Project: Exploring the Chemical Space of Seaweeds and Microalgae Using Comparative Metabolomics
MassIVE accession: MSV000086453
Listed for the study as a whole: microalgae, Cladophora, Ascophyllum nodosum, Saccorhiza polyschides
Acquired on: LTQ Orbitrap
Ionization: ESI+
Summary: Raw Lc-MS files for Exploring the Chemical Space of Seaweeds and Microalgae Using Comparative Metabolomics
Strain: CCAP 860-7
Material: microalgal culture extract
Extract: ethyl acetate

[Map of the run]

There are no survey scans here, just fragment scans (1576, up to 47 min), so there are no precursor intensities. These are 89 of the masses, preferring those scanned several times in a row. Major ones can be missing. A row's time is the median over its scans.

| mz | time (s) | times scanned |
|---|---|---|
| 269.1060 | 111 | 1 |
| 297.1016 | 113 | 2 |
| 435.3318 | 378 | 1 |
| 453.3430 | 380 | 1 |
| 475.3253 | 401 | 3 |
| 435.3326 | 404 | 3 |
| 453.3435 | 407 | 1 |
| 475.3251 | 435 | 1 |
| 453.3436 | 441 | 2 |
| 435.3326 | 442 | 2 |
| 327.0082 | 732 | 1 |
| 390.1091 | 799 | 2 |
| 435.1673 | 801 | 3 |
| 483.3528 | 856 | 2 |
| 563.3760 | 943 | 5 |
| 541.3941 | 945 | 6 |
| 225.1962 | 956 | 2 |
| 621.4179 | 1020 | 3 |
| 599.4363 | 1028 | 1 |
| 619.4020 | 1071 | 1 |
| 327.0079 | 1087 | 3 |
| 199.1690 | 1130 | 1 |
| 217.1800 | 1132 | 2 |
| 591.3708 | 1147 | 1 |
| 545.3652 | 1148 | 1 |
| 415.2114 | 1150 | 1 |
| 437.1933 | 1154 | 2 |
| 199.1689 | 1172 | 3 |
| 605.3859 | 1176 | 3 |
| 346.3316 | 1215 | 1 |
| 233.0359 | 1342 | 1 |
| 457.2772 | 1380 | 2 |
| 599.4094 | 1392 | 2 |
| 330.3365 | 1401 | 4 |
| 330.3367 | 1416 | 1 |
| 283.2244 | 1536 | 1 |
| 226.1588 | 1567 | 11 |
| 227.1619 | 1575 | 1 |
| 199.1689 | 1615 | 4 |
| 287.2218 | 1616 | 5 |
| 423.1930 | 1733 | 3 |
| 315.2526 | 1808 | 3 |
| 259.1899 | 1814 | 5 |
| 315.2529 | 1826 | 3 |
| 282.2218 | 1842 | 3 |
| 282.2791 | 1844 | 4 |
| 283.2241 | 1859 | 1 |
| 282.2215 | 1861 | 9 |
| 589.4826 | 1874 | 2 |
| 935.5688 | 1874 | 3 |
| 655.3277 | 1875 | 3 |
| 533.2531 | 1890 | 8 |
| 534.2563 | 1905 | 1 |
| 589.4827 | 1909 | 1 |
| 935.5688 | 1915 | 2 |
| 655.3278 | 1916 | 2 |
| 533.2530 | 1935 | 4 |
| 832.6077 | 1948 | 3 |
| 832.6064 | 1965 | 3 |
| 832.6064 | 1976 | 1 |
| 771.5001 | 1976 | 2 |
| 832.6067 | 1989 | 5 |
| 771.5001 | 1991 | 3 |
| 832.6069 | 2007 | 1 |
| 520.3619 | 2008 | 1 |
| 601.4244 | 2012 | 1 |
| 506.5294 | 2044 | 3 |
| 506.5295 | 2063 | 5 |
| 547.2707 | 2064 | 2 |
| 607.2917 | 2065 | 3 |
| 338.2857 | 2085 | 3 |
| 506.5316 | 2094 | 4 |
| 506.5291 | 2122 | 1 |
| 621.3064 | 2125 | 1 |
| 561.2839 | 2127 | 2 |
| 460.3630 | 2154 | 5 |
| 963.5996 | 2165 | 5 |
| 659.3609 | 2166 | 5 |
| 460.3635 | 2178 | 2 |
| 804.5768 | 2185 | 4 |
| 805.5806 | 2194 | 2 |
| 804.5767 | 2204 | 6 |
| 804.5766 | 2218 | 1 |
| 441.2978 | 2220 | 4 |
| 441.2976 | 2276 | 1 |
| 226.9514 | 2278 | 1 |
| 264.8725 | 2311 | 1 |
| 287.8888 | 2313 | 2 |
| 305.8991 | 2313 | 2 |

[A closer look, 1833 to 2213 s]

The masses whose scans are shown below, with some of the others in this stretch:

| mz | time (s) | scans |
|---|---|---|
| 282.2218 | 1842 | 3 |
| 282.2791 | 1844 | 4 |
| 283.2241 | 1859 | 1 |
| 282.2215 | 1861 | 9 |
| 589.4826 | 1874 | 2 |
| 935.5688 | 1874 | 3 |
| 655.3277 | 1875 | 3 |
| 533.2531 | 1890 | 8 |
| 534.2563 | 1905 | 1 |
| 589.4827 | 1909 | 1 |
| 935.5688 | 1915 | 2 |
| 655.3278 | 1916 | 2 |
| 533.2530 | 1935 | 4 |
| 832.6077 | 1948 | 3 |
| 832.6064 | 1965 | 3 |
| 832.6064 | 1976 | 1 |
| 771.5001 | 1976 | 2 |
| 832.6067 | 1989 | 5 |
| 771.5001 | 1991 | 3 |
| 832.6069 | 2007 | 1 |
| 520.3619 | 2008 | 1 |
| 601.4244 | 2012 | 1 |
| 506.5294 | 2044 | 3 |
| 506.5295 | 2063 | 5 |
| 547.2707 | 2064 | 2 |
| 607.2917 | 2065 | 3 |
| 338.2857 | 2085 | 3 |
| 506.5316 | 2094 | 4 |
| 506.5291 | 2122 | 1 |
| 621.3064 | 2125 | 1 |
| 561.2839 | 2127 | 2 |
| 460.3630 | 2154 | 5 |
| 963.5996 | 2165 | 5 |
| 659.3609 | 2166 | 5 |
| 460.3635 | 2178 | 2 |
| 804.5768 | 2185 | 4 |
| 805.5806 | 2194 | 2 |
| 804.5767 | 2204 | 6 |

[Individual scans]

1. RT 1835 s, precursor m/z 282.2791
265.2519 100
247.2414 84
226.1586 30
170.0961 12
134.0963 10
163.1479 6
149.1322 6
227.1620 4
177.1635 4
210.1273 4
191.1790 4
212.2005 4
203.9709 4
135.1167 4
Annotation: Composition C18H36NO+; not identified further.
Fragment ions: 149.1322 = C11H17+; 247.2414 = C18H31+ (loss of H2O + NH3); 265.2519 = C18H33O+ (loss of NH3)

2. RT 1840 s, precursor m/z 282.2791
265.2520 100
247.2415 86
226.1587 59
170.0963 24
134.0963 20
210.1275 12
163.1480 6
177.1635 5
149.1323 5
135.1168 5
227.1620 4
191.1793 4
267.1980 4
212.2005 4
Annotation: Composition C18H36NO+; not identified further.
Fragment ions: 135.1168 = C10H15+; 149.1323 = C11H17+; 247.2415 = C18H31+ (loss of H2O + NH3); 265.2520 = C18H33O+ (loss of NH3)

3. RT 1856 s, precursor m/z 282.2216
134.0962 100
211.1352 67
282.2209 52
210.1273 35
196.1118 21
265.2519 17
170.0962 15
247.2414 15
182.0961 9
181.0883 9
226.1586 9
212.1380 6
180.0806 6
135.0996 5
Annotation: Ion C20H28N+, likely [M+H]+ of C20H27N; structure open. Class: Benzene and substituted derivatives.
Fragment ions: 134.0962 = C9H12N+; 170.0962 = C12H12N+; 182.0961 = C13H12N+; 196.1118 = C14H14N+ (loss of C6H14); 210.1273 = C15H16N+ (loss of C5H12); 211.1352 = C15H17N+•; 226.1586 = C16H20N+ (loss of C4H8); 282.2209 = C20H28N+ precursor
Ranked candidates for C20H27N [M+H]+: 0.32 N-phenyl-4-(2,4,4-trimethylpentan-2-yl)aniline, CC(C)(C)CC(C)(C)c1ccc(Nc2ccccc2)cc1; 0.04 DBDPA, CC(C)(C)c1ccc(Nc2ccc(C(C)(C)C)cc2)cc1; 0.64 none of these

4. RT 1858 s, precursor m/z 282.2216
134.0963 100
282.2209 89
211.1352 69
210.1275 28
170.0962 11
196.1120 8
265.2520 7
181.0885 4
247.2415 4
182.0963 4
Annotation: Ion C20H28N+, likely [M+H]+ of C20H27N; structure open. Class: Benzene and substituted derivatives.
Fragment ions: 134.0963 = C9H12N+; 170.0962 = C12H12N+; 196.1120 = C14H14N+ (loss of C6H14); 210.1275 = C15H16N+ (loss of C5H12); 211.1352 = C15H17N+•; 282.2209 = C20H28N+ precursor
Ranked candidates for C20H27N [M+H]+: 0.32 N-phenyl-4-(2,4,4-trimethylpentan-2-yl)aniline, CC(C)(C)CC(C)(C)c1ccc(Nc2ccccc2)cc1; 0.04 DBDPA, CC(C)(C)c1ccc(Nc2ccc(C(C)(C)C)cc2)cc1; 0.64 none of these

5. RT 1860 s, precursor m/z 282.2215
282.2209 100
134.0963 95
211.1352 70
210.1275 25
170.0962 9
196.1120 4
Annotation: Ion C20H28N+, likely [M+H]+ of C20H27N; structure open. Class: Benzene and substituted derivatives.
Fragment ions: 134.0963 = C9H12N+; 170.0962 = C12H12N+; 196.1120 = C14H14N+ (loss of C6H14); 210.1275 = C15H16N+ (loss of C5H12); 211.1352 = C15H17N+•; 282.2209 = C20H28N+ precursor
Ranked candidates for C20H27N [M+H]+: 0.32 N-phenyl-4-(2,4,4-trimethylpentan-2-yl)aniline, CC(C)(C)CC(C)(C)c1ccc(Nc2ccccc2)cc1; 0.04 DBDPA, CC(C)(C)c1ccc(Nc2ccc(C(C)(C)C)cc2)cc1; 0.64 none of these

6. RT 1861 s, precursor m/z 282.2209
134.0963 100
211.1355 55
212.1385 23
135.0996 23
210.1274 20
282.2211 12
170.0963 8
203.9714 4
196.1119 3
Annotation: Ion C20H28N+, likely [M+H]+ of C20H27N; structure open. Class: Benzene and substituted derivatives.
Fragment ions: 134.0963 = C9H12N+; 170.0963 = C12H12N+; 210.1274 = C15H16N+ (loss of C5H12); 211.1355 = C15H17N+•; 282.2211 = C20H28N+ precursor
Ranked candidates for C20H27N [M+H]+: 0.32 N-phenyl-4-(2,4,4-trimethylpentan-2-yl)aniline, CC(C)(C)CC(C)(C)c1ccc(Nc2ccccc2)cc1; 0.04 DBDPA, CC(C)(C)c1ccc(Nc2ccc(C(C)(C)C)cc2)cc1; 0.64 none of these

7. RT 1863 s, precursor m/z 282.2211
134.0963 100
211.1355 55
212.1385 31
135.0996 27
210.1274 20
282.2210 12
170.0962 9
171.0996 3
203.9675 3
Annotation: Ion C20H28N+, likely [M+H]+ of C20H27N; structure open. Class: Benzene and substituted derivatives.
Fragment ions: 134.0963 = C9H12N+; 170.0962 = C12H12N+; 210.1274 = C15H16N+ (loss of C5H12); 211.1355 = C15H17N+•; 282.2210 = C20H28N+ precursor
Ranked candidates for C20H27N [M+H]+: 0.26 N-phenyl-4-(2,4,4-trimethylpentan-2-yl)aniline, CC(C)(C)CC(C)(C)c1ccc(Nc2ccccc2)cc1; 0.17 DBDPA, CC(C)(C)c1ccc(Nc2ccc(C(C)(C)C)cc2)cc1; 0.07 4-(2-methylheptan-2-yl)-N-phenylaniline, CCCCCC(C)(C)c1ccc(Nc2ccccc2)cc1; 0.50 none of these

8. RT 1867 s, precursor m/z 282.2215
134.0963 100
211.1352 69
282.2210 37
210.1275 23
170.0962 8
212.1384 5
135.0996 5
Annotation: Ion C20H28N+, likely [M+H]+ of C20H27N; structure open. Class: Benzene and substituted derivatives.
Fragment ions: 134.0963 = C9H12N+; 170.0962 = C12H12N+; 210.1275 = C15H16N+ (loss of C5H12); 211.1352 = C15H17N+•; 282.2210 = C20H28N+ precursor
Ranked candidates for C20H27N [M+H]+: 0.32 N-phenyl-4-(2,4,4-trimethylpentan-2-yl)aniline, CC(C)(C)CC(C)(C)c1ccc(Nc2ccccc2)cc1; 0.04 DBDPA, CC(C)(C)c1ccc(Nc2ccc(C(C)(C)C)cc2)cc1; 0.64 none of these

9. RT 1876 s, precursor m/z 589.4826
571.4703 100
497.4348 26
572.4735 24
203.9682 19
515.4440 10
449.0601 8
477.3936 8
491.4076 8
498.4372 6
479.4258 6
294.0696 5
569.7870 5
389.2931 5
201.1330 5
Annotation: Composition C37H65O5+; not identified further.
Fragment ions: 477.3936 = C30H53O4+; 479.4258 = C34H55O+; 497.4348 = C34H57O2+ (loss of C3H8O3); 571.4703 = C37H63O4+ (loss of H2O)

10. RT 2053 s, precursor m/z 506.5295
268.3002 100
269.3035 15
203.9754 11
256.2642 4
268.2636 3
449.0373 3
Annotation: Ion C34H68NO+, likely [M+H]+ of C34H67NO; structure open.
Fragment ions: 268.3002 = C18H38N+
Ranked candidates for C34H67NO [M+H]+: 0.51 N-[(Z)-octadec-9-enyl]hexadecanamide, CCCCCCCCC=CCCCCCCCCNC(=O)CCCCCCCCCCCCCCC; 0.49 none of these

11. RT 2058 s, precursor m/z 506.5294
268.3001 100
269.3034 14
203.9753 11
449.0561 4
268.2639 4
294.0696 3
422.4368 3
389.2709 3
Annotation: Ion C34H68NO+, likely [M+H]+ of C34H67NO; structure open. Class: Fatty Acyls.
Fragment ions: 268.3001 = C18H38N+
Ranked candidates for C34H67NO [M+H]+: 0.51 N-[(Z)-octadec-9-enyl]hexadecanamide, CCCCCCCCC=CCCCCCCCCNC(=O)CCCCCCCCCCCCCCC; 0.49 none of these

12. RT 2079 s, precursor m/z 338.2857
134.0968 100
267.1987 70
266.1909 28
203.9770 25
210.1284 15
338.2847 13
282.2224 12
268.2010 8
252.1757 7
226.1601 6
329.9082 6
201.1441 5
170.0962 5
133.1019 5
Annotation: [M+H]+ of C24H35N, probably CC(C)(C)CC(C)(C)c1ccc(Nc2ccc(C(C)(C)C)cc2)cc1. Class: Benzene and substituted derivatives.
Fragment ions: 133.1019 = C10H13+; 134.0968 = C9H12N+; 170.0962 = C12H12N+; 210.1284 = C15H16N+; 266.1909 = C19H24N+ (loss of C5H12); 267.1987 = C19H25N+•; 282.2224 = C20H28N+ (loss of C4H8); 338.2847 = C24H36N+ precursor
Ranked candidates for C24H35N [M+H]+: 0.70 CC(C)(C)CC(C)(C)c1ccc(Nc2ccc(C(C)(C)C)cc2)cc1; 0.30 none of these

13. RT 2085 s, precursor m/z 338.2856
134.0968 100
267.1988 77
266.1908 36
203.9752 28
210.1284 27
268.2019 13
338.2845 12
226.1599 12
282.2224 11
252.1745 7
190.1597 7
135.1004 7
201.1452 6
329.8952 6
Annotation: [M+H]+ of C24H35N, probably CC(C)(C)CC(C)(C)c1ccc(Nc2ccc(C(C)(C)C)cc2)cc1. Class: Benzene and substituted derivatives.
Fragment ions: 134.0968 = C9H12N+; 190.1597 = C13H20N+; 210.1284 = C15H16N+; 226.1599 = C16H20N+; 252.1745 = C18H22N+ (loss of C6H14); 266.1908 = C19H24N+ (loss of C5H12); 267.1988 = C19H25N+•; 282.2224 = C20H28N+ (loss of C4H8); 338.2845 = C24H36N+ precursor
Ranked candidates for C24H35N [M+H]+: 0.71 CC(C)(C)CC(C)(C)c1ccc(Nc2ccc(C(C)(C)C)cc2)cc1; 0.29 none of these

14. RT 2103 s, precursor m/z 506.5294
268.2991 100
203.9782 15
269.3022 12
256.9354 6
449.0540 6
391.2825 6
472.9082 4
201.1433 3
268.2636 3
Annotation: Candidate ion formulas, none certain: C34H68NO+ 0.10.

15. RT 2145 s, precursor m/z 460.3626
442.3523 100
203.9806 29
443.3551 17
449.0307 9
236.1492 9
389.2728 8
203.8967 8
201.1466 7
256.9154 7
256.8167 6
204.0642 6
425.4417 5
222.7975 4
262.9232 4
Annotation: Losses from the precursor: H2O to 442.3523. Candidate ion formulas, none certain: C25H50NO6+ 0.35.

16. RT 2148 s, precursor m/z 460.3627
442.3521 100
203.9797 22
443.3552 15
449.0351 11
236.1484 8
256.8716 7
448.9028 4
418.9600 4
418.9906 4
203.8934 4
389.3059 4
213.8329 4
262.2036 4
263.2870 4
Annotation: Losses from the precursor: H2O to 442.3521. Candidate ion formulas, none certain: C25H50NO6+ 0.52. If right, neutral C25H49NO6, [M+H]+. Assuming C25H50NO6+: assigned ions: 442.3521 C25H48NO5+, 389.3059 C25H41O3+, 236.1484 C10H22NO5+.

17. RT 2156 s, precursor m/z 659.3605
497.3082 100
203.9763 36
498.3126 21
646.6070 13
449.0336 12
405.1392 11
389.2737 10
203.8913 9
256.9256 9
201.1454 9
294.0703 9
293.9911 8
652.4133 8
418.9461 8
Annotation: Ion C31H56NaO13+, likely [M+Na]+ of C31H56O13; structure open. Class: Fatty Acyls. This scan alone may not settle the call.
Fragment ions: 405.1392 = C17H25O11+; 497.3082 = C25H46NaO8+

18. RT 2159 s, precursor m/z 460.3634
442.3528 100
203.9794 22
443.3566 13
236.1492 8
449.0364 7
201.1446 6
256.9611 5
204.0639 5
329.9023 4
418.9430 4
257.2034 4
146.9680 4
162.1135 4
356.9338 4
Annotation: Tentative composition C25H50NO6+. This scan alone may not settle the call.
Fragment ions: 236.1492 = C10H22NO5+; 442.3528 = C25H48NO5+ (loss of H2O)

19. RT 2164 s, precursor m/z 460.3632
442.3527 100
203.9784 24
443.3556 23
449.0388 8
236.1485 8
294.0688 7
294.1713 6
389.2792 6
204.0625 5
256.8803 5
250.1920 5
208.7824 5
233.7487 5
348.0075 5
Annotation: Tentative composition C25H50NO6+.
Fragment ions: 236.1485 = C10H22NO5+; 442.3527 = C25H48NO5+ (loss of H2O)

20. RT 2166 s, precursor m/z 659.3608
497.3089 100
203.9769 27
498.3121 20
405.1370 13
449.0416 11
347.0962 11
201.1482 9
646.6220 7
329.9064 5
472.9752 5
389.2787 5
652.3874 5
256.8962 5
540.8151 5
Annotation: Ion C31H56NaO13+, likely [M+Na]+ of C31H56O13; structure open. Class: Fatty Acyls.
Fragment ions: 201.1482 = C11H21O3+; 347.0962 = C14H19O10+; 405.1370 = C15H26NaO11+; 497.3089 = C25H46NaO8+

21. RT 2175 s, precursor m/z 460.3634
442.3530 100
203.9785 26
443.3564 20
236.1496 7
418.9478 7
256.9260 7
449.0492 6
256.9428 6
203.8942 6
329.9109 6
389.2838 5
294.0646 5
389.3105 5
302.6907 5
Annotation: Tentative composition C25H50NO6+.
Fragment ions: 236.1496 = C10H22NO5+; 442.3530 = C25H48NO5+ (loss of H2O)

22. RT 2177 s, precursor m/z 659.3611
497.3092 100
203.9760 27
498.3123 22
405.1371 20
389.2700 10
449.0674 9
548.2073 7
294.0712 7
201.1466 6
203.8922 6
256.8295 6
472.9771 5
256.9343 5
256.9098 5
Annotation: Tentative composition C31H56NaO13+.
Fragment ions: 405.1371 = C15H26NaO11+; 497.3092 = C25H46NaO8+

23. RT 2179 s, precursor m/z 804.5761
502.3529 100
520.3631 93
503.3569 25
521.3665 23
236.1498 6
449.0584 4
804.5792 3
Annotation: Ion C50H78NO7+, likely [M+H]+ of C50H77NO7; structure open.
Fragment ions: 236.1498 = C10H22NO5+; 502.3529 = C30H48NO5+; 520.3631 = C30H50NO6+; 804.5792 = C50H78NO7+ precursor

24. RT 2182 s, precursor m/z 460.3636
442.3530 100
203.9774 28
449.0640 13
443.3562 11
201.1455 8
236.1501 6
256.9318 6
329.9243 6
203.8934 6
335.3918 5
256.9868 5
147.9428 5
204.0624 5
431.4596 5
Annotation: Tentative composition C25H50NO6+.
Fragment ions: 236.1501 = C10H22NO5+; 442.3530 = C25H48NO5+ (loss of H2O)

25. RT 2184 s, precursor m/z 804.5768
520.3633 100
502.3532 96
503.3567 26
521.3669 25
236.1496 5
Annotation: Ion C50H78NO7+, likely [M+H]+ of C50H77NO7; structure open.
Fragment ions: 236.1496 = C10H22NO5+; 502.3532 = C30H48NO5+; 520.3633 = C30H50NO6+

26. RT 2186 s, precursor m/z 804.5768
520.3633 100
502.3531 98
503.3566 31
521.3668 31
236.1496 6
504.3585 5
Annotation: Ion C50H78NO7+, likely [M+H]+ of C50H77NO7; structure open.
Fragment ions: 236.1496 = C10H22NO5+; 502.3531 = C30H48NO5+; 520.3633 = C30H50NO6+

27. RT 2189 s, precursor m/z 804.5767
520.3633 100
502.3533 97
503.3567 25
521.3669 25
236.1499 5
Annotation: Ion C50H78NO7+, likely [M+H]+ of C50H77NO7; structure open.
Fragment ions: 236.1499 = C10H22NO5+; 502.3533 = C30H48NO5+; 520.3633 = C30H50NO6+

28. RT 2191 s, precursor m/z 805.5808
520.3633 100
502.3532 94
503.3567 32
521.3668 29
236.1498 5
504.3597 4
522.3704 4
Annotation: Tentative composition C50H78NO7+.

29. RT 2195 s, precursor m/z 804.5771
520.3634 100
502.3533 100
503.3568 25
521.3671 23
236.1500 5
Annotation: Ion C50H78NO7+, likely [M+H]+ of C50H77NO7; structure open.
Fragment ions: 236.1500 = C10H22NO5+; 502.3533 = C30H48NO5+; 520.3634 = C30H50NO6+

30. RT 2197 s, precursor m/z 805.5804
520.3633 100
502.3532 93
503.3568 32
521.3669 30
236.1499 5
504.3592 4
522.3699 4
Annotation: Tentative composition C50H78NO7+.

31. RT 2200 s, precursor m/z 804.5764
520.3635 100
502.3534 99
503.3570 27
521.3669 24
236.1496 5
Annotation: Ion C50H78NO7+, likely [M+H]+ of C50H77NO7; structure open.
Fragment ions: 236.1496 = C10H22NO5+; 502.3534 = C30H48NO5+; 520.3635 = C30H50NO6+

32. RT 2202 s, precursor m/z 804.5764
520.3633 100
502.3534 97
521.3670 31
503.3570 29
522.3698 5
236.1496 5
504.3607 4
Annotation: Ion C50H78NO7+, likely [M+H]+ of C50H77NO7; structure open.
Fragment ions: 236.1496 = C10H22NO5+; 502.3534 = C30H48NO5+; 520.3633 = C30H50NO6+

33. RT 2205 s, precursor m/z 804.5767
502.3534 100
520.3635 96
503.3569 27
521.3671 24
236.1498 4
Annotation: Ion C50H78NO7+, likely [M+H]+ of C50H77NO7; structure open.
Fragment ions: 236.1498 = C10H22NO5+; 502.3534 = C30H48NO5+; 520.3635 = C30H50NO6+

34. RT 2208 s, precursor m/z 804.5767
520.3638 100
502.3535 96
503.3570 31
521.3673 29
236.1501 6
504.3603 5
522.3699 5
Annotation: Ion C50H78NO7+, likely [M+H]+ of C50H77NO7; structure open.
Fragment ions: 236.1501 = C10H22NO5+; 502.3535 = C30H48NO5+; 520.3638 = C30H50NO6+

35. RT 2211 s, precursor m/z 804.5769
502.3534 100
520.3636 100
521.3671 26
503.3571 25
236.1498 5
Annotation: Ion C50H78NO7+, likely [M+H]+ of C50H77NO7; structure open.
Fragment ions: 236.1498 = C10H22NO5+; 502.3534 = C30H48NO5+; 520.3636 = C30H50NO6+

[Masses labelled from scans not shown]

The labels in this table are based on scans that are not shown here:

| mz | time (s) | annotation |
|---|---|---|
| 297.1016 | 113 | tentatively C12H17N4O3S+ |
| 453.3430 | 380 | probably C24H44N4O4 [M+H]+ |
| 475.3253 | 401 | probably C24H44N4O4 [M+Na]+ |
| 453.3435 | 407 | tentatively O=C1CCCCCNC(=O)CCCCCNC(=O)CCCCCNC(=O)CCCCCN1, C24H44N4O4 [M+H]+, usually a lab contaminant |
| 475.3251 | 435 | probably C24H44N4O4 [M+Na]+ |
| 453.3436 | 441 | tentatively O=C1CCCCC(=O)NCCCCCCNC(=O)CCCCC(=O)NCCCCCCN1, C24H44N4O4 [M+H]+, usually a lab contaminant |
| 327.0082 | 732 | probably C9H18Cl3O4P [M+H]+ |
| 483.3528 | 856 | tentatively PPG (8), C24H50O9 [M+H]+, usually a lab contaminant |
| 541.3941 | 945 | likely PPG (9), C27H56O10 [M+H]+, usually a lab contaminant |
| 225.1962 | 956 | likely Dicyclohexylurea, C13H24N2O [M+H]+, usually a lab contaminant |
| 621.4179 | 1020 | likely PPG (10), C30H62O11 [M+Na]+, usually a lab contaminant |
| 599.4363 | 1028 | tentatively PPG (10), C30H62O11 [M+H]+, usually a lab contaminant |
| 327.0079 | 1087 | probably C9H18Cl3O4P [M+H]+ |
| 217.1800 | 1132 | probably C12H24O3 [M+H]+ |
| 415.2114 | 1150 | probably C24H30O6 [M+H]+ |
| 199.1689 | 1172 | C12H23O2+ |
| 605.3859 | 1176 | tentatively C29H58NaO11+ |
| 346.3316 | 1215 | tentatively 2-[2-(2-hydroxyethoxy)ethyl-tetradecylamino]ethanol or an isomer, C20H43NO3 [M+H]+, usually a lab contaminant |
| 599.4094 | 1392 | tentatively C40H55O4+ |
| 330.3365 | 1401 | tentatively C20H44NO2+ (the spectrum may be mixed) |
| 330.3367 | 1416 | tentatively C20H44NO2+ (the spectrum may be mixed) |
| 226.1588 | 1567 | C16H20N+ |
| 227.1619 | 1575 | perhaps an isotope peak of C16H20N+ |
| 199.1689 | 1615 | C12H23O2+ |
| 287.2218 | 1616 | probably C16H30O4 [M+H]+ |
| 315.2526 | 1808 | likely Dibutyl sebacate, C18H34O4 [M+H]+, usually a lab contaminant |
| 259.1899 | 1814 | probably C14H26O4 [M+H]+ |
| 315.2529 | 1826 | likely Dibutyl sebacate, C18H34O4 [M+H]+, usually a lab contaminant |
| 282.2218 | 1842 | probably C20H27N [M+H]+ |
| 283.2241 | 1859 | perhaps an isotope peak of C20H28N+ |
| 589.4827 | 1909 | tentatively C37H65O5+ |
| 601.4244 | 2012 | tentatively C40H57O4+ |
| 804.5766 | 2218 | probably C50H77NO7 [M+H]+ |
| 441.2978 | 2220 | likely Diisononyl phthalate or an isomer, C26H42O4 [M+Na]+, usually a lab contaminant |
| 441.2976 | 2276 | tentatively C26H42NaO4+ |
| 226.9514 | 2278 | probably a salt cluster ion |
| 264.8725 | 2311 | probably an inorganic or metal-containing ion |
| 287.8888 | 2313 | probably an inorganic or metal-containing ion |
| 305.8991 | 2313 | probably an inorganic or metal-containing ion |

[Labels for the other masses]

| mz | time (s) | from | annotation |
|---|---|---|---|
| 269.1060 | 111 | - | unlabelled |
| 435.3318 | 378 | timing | probably [M+H-H2O]+ of the molecule that gives 453.3430 (C24H44N4O4) |
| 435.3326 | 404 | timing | probably [M+H-H2O]+ of the molecule that gives 453.3435 (tentatively O=C1CCCCCNC(=O)CCCCCNC(=O)CCCCCNC(=O)CCCCCN1), usually a lab contaminant |
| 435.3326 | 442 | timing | probably [M+H-H2O]+ of the molecule that gives 453.3436 (tentatively O=C1CCCCC(=O)NCCCCCCNC(=O)CCCCC(=O)NCCCCCCN1), usually a lab contaminant |
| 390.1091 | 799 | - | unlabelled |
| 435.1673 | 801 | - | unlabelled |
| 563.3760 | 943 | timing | probably [M+Na]+ of the molecule that gives 541.3941 (likely PPG (9)), usually a lab contaminant |
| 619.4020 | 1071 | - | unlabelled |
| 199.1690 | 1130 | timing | probably [M+H-H2O]+ of the molecule that gives 217.1800 (C12H24O3) |
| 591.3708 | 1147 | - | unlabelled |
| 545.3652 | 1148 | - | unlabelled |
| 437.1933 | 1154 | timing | probably [M+Na]+ of the molecule that gives 415.2114 (C24H30O6) |
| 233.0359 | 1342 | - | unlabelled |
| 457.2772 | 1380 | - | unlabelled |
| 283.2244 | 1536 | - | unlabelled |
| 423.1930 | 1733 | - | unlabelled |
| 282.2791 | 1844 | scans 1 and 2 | C18H36NO+ |
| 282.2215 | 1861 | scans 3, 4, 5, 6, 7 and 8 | probably C20H27N [M+H]+ |
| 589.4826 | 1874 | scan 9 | C37H65O5+ |
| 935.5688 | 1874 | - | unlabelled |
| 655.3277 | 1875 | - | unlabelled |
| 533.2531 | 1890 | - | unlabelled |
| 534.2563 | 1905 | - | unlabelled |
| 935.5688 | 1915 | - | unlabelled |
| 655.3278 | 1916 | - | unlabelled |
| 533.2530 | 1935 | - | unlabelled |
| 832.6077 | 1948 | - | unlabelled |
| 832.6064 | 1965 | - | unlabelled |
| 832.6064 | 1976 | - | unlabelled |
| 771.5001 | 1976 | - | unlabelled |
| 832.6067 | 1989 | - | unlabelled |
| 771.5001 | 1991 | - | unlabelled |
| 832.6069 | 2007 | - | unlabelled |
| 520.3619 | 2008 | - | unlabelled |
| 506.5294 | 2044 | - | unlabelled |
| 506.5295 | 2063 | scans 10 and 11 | probably C34H67NO [M+H]+ |
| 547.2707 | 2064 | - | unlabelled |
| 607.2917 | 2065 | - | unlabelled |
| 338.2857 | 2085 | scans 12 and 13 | likely CC(C)(C)CC(C)(C)c1ccc(Nc2ccc(C(C)(C)C)cc2)cc1, C24H35N [M+H]+, usually a lab contaminant |
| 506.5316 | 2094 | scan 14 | unlabelled |
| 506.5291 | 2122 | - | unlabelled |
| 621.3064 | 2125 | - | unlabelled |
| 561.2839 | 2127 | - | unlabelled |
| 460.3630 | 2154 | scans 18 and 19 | tentatively C25H50NO6+ |
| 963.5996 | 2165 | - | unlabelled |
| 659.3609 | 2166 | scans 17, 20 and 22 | probably C31H56O13 [M+Na]+ |
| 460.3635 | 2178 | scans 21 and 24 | tentatively C25H50NO6+ |
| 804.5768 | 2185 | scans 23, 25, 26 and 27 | probably C50H77NO7 [M+H]+ |
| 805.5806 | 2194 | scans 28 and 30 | perhaps an isotope peak of C50H78NO7+ |
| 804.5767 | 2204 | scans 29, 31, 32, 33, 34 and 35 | probably C50H77NO7 [M+H]+ |

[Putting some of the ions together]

- At 380 s, 2 masses probably come from one molecule, C24H44N4O4: 453.3430 [M+H]+ and 435.3318 [M+H-H2O]+.
- At 407 s, 2 masses probably come from one molecule, tentatively O=C1CCCCCNC(=O)CCCCCNC(=O)CCCCCNC(=O)CCCCCN1 (C24H44N4O4), usually a lab contaminant: 453.3435 [M+H]+ and 435.3326 [M+H-H2O]+.
- At 441 s, 2 masses probably come from one molecule, tentatively O=C1CCCCC(=O)NCCCCCCNC(=O)CCCCC(=O)NCCCCCCN1 (C24H44N4O4), usually a lab contaminant: 453.3436 [M+H]+ and 435.3326 [M+H-H2O]+.
- At 945 s, 2 masses probably come from one molecule, likely PPG (9) (C27H56O10), usually a lab contaminant: 541.3941 [M+H]+ and 563.3760 [M+Na]+.
- At 1132 s, 2 masses probably come from one molecule, C12H24O3: 217.1800 [M+H]+ and 199.1690 [M+H-H2O]+.
- At 1150 s, 2 masses probably come from one molecule, C24H30O6: 415.2114 [M+H]+ and 437.1933 [M+Na]+.